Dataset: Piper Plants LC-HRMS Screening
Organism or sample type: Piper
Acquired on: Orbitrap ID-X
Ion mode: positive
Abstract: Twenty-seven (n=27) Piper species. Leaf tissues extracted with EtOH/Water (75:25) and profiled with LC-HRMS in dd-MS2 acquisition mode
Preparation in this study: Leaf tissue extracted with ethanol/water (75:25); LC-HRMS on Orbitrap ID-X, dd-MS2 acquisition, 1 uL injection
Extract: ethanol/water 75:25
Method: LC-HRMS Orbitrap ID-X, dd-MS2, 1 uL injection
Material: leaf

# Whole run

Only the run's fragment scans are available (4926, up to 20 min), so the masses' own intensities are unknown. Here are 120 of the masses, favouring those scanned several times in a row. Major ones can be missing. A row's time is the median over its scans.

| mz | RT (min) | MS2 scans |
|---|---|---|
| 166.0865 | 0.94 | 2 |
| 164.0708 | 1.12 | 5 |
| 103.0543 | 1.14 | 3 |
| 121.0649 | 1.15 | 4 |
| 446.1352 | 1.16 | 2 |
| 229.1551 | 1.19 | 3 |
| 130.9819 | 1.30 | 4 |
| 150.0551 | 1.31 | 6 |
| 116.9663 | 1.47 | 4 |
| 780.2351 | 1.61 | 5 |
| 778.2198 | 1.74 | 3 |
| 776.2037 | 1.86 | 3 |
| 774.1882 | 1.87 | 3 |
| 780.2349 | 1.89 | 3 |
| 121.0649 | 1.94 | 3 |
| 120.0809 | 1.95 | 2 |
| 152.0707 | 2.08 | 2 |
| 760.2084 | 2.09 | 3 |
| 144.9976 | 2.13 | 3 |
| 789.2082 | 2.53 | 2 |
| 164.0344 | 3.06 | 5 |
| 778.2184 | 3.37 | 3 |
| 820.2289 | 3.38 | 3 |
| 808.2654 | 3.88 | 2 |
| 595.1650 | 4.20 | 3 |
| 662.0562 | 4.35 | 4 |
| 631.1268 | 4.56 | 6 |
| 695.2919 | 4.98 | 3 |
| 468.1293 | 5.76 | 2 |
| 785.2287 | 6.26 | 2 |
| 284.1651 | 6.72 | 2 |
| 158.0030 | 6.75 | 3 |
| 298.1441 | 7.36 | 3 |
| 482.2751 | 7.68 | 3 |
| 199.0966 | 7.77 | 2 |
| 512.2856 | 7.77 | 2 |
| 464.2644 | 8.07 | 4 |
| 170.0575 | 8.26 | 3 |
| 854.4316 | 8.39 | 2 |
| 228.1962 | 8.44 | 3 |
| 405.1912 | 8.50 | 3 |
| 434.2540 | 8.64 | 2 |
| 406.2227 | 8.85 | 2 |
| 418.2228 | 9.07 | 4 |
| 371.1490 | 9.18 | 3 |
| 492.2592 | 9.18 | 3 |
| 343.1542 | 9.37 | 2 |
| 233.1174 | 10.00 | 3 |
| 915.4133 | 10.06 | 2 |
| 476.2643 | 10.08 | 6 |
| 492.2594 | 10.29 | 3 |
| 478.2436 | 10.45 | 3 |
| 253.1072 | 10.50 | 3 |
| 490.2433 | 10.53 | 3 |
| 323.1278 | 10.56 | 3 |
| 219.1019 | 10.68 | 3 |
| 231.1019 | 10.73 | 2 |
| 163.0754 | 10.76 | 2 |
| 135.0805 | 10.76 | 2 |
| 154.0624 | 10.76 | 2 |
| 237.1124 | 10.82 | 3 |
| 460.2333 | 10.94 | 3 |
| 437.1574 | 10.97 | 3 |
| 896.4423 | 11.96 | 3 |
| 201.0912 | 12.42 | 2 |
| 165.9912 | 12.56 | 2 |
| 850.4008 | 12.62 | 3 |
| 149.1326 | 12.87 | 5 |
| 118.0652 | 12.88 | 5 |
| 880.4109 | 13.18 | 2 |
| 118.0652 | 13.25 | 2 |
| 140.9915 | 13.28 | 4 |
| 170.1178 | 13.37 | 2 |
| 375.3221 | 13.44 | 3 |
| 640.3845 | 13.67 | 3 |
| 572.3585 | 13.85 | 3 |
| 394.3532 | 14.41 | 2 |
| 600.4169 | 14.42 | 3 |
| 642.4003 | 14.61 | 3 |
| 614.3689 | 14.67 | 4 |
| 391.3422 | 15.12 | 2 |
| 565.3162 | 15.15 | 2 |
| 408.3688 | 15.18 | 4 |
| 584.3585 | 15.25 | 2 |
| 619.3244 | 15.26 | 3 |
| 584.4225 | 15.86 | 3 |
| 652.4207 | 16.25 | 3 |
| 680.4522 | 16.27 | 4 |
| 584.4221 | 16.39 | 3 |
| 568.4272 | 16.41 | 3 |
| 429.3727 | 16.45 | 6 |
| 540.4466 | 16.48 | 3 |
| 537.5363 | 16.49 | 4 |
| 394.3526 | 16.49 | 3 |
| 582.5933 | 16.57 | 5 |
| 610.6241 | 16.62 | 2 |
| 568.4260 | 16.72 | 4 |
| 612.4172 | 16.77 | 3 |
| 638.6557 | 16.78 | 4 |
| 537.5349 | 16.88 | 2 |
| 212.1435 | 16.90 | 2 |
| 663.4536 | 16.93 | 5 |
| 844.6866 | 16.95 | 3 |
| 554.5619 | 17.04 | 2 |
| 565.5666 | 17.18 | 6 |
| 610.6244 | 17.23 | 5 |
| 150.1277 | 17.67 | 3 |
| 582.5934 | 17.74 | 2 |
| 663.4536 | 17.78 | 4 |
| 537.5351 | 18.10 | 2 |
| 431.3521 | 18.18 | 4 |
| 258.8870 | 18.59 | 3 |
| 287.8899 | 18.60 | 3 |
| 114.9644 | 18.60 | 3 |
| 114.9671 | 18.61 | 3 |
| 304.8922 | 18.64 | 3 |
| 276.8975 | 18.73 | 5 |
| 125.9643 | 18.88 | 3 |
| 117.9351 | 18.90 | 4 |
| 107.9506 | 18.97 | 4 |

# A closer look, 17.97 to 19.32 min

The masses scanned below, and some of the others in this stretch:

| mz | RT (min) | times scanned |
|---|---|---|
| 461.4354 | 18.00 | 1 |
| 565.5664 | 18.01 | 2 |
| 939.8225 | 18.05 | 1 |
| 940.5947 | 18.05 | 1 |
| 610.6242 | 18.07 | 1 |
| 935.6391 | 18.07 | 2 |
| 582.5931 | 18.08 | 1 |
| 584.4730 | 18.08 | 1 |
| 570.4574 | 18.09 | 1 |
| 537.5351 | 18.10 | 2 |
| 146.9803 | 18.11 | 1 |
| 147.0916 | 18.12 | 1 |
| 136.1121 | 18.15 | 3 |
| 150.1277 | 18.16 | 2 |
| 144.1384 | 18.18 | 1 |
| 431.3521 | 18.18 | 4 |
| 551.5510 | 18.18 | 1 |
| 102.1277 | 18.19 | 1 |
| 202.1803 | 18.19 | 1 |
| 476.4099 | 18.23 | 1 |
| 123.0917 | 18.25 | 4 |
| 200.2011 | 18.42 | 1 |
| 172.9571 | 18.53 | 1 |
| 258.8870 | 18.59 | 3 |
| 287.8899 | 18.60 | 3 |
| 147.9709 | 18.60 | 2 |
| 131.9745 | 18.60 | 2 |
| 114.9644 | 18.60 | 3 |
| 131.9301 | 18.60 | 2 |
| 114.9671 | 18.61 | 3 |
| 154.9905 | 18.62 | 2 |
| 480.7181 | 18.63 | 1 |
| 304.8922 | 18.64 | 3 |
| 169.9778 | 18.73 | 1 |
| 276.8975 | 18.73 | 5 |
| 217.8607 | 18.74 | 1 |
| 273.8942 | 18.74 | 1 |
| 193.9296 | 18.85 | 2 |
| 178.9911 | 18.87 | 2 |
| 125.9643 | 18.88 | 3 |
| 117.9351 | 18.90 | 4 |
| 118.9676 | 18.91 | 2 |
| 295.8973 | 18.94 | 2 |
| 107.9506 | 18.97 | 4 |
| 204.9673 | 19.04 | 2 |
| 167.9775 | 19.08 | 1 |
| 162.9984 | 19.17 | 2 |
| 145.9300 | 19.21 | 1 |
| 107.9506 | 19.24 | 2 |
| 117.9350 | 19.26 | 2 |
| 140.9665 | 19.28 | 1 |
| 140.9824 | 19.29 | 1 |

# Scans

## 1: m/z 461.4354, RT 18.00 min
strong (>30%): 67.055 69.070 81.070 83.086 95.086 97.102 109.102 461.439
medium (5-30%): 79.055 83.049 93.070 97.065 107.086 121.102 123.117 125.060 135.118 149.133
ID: Low-mass fragments fit 123.117 C9H15+, 83.086 C6H11+, 83.049 C5H7O+, 81.070 C6H9+, 69.070 C5H9+, 67.055 C5H7+.

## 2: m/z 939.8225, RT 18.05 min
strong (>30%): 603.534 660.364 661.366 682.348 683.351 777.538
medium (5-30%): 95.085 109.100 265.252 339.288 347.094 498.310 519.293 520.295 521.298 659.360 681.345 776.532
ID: Ion formula probably C57H111O9+. A better scan would help confirm this. Much of the strong signal is not assigned to this ion.

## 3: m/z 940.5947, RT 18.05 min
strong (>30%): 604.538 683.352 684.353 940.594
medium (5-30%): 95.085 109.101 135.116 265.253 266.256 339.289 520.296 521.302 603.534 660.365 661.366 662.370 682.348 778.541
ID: Losses from the precursor: C6H10O5 to 778.541. Low-mass fragments fit 135.116 C10H15+, 109.101 C8H13+, 95.085 C7H11+.

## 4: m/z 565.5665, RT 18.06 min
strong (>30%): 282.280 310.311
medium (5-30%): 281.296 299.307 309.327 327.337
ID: [M+H]+ of C36H72N2O2; probably N-[2-(hexadecanoylamino)ethyl]octadecanamide, CCCCCCCCCCCCCCCCCC(=O)NCCNC(=O)CCCCCCCCCCCCCCC or a near isomer. Likely class: Fatty Acyls.
Peak formulas, by exact mass:
- m/z 281.296 C18H37N2+
- m/z 282.280 C18H36NO+
- m/z 309.327 C20H41N2+
- m/z 310.311 C20H40NO+
- m/z 327.337 C20H43N2O+

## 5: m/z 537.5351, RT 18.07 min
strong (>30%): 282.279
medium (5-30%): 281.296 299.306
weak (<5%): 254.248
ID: [M+H]+ of C34H68N2O2; probably N-[2-(hexadecanoylamino)ethyl]hexadecanamide, CCCCCCCCCCCCCCCC(=O)NCCNC(=O)CCCCCCCCCCCCCCC or a near isomer.
Peak formulas, by exact mass:
- m/z 281.296 C18H37N2+
- m/z 282.279 C18H36NO+
- m/z 299.306 C18H39N2O+

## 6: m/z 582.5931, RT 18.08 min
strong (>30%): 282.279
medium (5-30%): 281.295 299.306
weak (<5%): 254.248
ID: Elutes with scan 4, and the two masses fit one molecule, C36H72N2O2, as [M+H]+ there and [M+NH4]+ here. The ion is then C36H76N3O2+.
Peak formulas, by exact mass:
- m/z 281.295 C18H37N2+
- m/z 282.279 C18H36NO+
- m/z 299.306 C18H39N2O+
Ranked candidates for C36H72N2O2 [M+NH4]+:
- N-[2-(hexadecanoylamino)ethyl]octadecanamide, CCCCCCCCCCCCCCCCCC(=O)NCCNC(=O)CCCCCCCCCCCCCCC: 43%
- other: 57%

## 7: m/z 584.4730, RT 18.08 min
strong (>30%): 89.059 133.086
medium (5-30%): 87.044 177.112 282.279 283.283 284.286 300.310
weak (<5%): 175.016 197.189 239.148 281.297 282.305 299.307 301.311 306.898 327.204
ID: Tentatively CCCCCCCCCCCCCCOCCOCCOCCOCCOCCOCCOCCOCCO or a related isomer (C30H62O9, [M+NH4]+).
Peak formulas, by exact mass:
- m/z 87.044 C4H7O2+
- m/z 89.059 C4H9O2+
- m/z 133.086 C6H13O3+
- m/z 177.112 C8H17O4+
- m/z 282.279 C18H36NO+

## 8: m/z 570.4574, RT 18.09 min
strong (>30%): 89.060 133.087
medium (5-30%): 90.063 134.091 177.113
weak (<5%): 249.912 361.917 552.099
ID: Ion formula probably C29H64NO9+. This spectrum alone may not be enough to confirm it.
Peak formulas, by exact mass:
- m/z 89.060 C4H9O2+
- m/z 133.087 C6H13O3+

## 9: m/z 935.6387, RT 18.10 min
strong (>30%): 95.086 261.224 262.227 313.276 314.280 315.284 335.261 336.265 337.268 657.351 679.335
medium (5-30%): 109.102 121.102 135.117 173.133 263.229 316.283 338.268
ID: Low-mass fragments fit 135.117 C10H15+, 95.086 C7H11+.

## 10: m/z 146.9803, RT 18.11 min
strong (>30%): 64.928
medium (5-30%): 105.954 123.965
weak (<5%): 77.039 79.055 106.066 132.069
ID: Reads as inorganic or metal-containing ion. A better scan would help confirm this.

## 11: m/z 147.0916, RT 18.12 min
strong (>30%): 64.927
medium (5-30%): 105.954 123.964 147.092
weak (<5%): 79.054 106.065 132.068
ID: Ion formula probably C9H11N2+. This spectrum alone may not be enough to confirm it. Much of the strong signal is not assigned to this ion.

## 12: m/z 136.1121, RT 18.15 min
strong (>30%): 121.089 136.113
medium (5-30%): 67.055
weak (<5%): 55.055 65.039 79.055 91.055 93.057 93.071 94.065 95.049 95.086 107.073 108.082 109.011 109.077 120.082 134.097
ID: Ion formula probably C9H14N+. This spectrum alone may not be enough to confirm it.
Peak formulas, by exact mass:
- m/z 55.055 C4H7+
- m/z 67.055 C5H7+
- m/z 91.055 C7H7+
- m/z 93.071 C7H9+
- m/z 95.086 C7H11+
- m/z 120.082 C8H10N+
- m/z 121.089 C8H11N+•
- m/z 136.113 C9H14N+ (precursor)

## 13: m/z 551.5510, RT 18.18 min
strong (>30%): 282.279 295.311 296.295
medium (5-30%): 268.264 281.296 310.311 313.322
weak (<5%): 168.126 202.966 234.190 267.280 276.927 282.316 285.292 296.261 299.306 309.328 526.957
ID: Tentatively N-[2-(hexadecanoylamino)ethyl]heptadecanamide, CCCCCCCCCCCCCCCCC(=O)NCCNC(=O)CCCCCCCCCCCCCCC or a related isomer (C35H70N2O2, [M+H]+).
Peak formulas, by exact mass:
- m/z 268.264 C17H34NO+
- m/z 282.279 C18H36NO+
- m/z 295.311 C19H39N2+
- m/z 296.295 C19H38NO+
- m/z 299.306 C18H39N2O+
- m/z 310.311 C20H40NO+
- m/z 313.322 C19H41N2O+

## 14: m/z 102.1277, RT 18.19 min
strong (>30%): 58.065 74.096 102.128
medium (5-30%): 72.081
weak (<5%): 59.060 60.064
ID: [M+H]+ of C6H15N, probably Triethylamine, CCN(CC)CC.
Peak formulas, by exact mass:
- m/z 58.065 C3H8N+
- m/z 72.081 C4H10N+
- m/z 74.096 C4H12N+
- m/z 102.128 C6H16N+ (precursor)
Ranked candidates for C6H15N [M+H]+:
- Triethylamine, CCN(CC)CC: 77%
- other: 23%

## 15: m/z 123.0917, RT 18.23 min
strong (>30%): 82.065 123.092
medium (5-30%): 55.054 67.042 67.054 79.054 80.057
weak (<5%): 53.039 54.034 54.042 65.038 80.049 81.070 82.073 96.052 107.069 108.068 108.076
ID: Low-mass fragments fit 82.065 C5H8N+, 81.070 C6H9+, 80.049 C5H6N+, 79.054 C6H7+, 67.054 C5H7+, 65.038 C5H5+, 55.054 C4H7+, 53.039 C4H5+.

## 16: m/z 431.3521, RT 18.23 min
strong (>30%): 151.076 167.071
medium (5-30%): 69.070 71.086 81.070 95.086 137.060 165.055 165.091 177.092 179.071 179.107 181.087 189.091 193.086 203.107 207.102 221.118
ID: Likely formula C28H46O3 ([M+H]+, ion C28H47O3+).
Peak formulas, by exact mass:
- m/z 69.070 C5H9+
- m/z 71.086 C5H11+
- m/z 81.070 C6H9+
- m/z 95.086 C7H11+
- m/z 137.060 C8H9O2+
- m/z 151.076 C9H11O2+
- m/z 165.055 C9H9O3+
- m/z 165.091 C10H13O2+
- m/z 167.071 C9H11O3+
- m/z 177.092 C11H13O2+
- m/z 179.071 C10H11O3+
- m/z 179.107 C11H15O2+
- m/z 181.087 C10H13O3+
- m/z 189.091 C12H13O2+
- m/z 193.086 C11H13O3+
- m/z 203.107 C13H15O2+
- m/z 207.102 C12H15O3+
- m/z 221.118 C13H17O3+
Ranked candidates for C28H46O3 [M+H]+:
- CC(=CCC1=C(O)C(C)=C(C)C(=O)C1=O)CCCC(C)CCCC(C)CCCC(C)C: 25%
- CC1=C(C)C2=C(CCC(C)(CCCC(C)CCCC(C)CCCC(C)C)O2)C(=O)C1=O: 19%
- 2-hexadecyl-2,7,8-trimethyl-3,4-dihydrochromene-5,6-dione, CCCCCCCCCCCCCCCCC1(C)CCC2=C(O1)C(C)=C(C)C(=O)C2=O: 3%
- other: 53%

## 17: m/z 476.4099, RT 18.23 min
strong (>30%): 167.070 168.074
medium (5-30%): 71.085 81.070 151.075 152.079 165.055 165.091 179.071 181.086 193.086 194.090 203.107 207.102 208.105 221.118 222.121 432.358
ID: Ion formula probably C30H54NO3+. This spectrum alone may not be enough to confirm it.
Peak formulas, by exact mass:
- m/z 71.085 C5H11+
- m/z 81.070 C6H9+
- m/z 151.075 C9H11O2+
- m/z 165.055 C9H9O3+
- m/z 165.091 C10H13O2+
- m/z 167.070 C9H11O3+
- m/z 179.071 C10H11O3+
- m/z 181.086 C10H13O3+
- m/z 193.086 C11H13O3+
- m/z 203.107 C13H15O2+
- m/z 207.102 C12H15O3+
- m/z 221.118 C13H17O3+

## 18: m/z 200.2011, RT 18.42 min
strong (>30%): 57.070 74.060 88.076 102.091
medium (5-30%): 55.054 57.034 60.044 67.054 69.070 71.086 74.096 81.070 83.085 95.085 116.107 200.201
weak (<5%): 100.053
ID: Tentatively Dodecanamide, CCCCCCCCCCCC(N)=O or a related isomer (C12H25NO, [M+H]+).
Peak formulas, by exact mass:
- m/z 55.054 C4H7+
- m/z 57.034 C3H5O+
- m/z 57.070 C4H9+
- m/z 60.044 C2H6NO+
- m/z 67.054 C5H7+
- m/z 69.070 C5H9+
- m/z 71.086 C5H11+
- m/z 74.060 C3H8NO+
- m/z 74.096 C4H12N+
- m/z 81.070 C6H9+
- m/z 83.085 C6H11+
- m/z 88.076 C4H10NO+
- m/z 95.085 C7H11+
- m/z 102.091 C5H12NO+
- m/z 116.107 C6H14NO+
- m/z 200.201 C12H26NO+ (precursor)
Ranked candidates for C12H25NO [M+H]+:
- Dodecanamide, CCCCCCCCCCCC(N)=O: 43%
- other: 57%

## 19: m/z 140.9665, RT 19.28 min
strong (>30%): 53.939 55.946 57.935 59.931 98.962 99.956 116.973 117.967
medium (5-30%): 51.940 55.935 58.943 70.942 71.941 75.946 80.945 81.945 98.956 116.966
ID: Reads as inorganic or metal-containing ion.

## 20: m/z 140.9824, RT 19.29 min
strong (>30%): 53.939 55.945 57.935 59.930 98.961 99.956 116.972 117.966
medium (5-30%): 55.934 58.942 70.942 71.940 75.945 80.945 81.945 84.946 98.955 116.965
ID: Reads as inorganic or metal-containing ion.

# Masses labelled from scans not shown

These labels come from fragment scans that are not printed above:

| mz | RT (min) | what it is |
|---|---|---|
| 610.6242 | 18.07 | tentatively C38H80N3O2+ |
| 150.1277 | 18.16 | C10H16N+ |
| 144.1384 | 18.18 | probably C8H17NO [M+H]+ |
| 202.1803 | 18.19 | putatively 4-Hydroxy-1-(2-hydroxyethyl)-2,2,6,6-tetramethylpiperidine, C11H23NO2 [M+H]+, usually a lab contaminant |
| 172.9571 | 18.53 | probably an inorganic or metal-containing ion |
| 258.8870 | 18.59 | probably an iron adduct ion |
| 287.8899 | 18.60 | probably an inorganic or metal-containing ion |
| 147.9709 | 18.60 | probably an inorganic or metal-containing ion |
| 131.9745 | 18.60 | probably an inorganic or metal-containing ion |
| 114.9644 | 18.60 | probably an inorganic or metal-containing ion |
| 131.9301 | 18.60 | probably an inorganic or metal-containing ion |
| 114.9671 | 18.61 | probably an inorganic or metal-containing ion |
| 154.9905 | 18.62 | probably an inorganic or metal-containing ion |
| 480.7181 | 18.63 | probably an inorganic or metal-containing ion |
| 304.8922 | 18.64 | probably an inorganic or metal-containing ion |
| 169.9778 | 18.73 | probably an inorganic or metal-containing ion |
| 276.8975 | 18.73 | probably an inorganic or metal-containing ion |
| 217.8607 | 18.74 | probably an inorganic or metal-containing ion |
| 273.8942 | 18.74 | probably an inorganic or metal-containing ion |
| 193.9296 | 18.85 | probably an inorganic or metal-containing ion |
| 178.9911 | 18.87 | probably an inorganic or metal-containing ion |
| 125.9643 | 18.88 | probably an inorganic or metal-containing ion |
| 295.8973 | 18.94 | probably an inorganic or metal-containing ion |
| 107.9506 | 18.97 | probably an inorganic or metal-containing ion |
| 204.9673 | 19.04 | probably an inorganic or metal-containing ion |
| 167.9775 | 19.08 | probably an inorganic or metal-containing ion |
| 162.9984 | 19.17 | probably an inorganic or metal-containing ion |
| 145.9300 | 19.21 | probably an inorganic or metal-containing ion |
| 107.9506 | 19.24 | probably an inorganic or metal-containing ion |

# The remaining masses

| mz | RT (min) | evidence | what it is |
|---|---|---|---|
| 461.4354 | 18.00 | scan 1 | no label |
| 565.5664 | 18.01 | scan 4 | likely N-[2-(hexadecanoylamino)ethyl]octadecanamide or an isomer, C36H72N2O2 [M+H]+, usually a lab contaminant |
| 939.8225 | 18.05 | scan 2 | tentatively C57H111O9+ (the spectrum may be mixed) |
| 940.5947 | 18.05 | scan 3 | no label |
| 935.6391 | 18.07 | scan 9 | no label |
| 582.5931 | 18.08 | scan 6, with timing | probably [M+NH4]+ of the molecule that gives 565.5664 (likely N-[2-(hexadecanoylamino)ethyl]octadecanamide or an isomer), usually a lab contaminant |
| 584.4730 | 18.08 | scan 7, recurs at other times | tentatively CCCCCCCCCCCCCCOCCOCCOCCOCCOCCOCCOCCOCCO or an isomer, C30H62O9 [M+NH4]+, usually a lab contaminant (perhaps background, or a peak's tail) |
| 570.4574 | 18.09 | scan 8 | tentatively C29H64NO9+ |
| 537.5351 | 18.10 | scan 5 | likely N-[2-(hexadecanoylamino)ethyl]hexadecanamide or an isomer, C34H68N2O2 [M+H]+, usually a lab contaminant |
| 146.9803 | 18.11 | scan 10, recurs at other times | probably an inorganic or metal-containing ion (perhaps background, or a peak's tail) |
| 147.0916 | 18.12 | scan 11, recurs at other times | tentatively C9H11N2+ (the spectrum may be mixed) (perhaps background, or a peak's tail) |
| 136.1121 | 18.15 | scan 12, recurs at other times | tentatively C9H14N+ (perhaps background, or a peak's tail) |
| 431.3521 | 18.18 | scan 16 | probably C28H46O3 [M+H]+ |
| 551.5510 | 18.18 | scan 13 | tentatively N-[2-(hexadecanoylamino)ethyl]heptadecanamide or an isomer, C35H70N2O2 [M+H]+, usually a lab contaminant |
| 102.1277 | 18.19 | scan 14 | likely Triethylamine, C6H15N [M+H]+, usually a lab contaminant |
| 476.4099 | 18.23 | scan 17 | tentatively C30H54NO3+ |
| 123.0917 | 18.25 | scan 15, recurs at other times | no label (perhaps background, or a peak's tail) |
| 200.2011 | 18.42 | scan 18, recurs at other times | tentatively Dodecanamide or an isomer, C12H25NO [M+H]+, usually a lab contaminant (perhaps background, or a peak's tail) |
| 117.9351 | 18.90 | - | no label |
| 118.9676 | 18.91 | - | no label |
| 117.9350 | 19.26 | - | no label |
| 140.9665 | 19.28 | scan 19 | probably an inorganic or metal-containing ion |
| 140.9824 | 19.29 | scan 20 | probably an inorganic or metal-containing ion |

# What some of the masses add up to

- At 18.01 min, 2 masses probably come from one molecule, likely N-[2-(hexadecanoylamino)ethyl]octadecanamide or an isomer (C36H72N2O2), usually a lab contaminant: 565.5664 [M+H]+ and 582.5931 [M+NH4]+.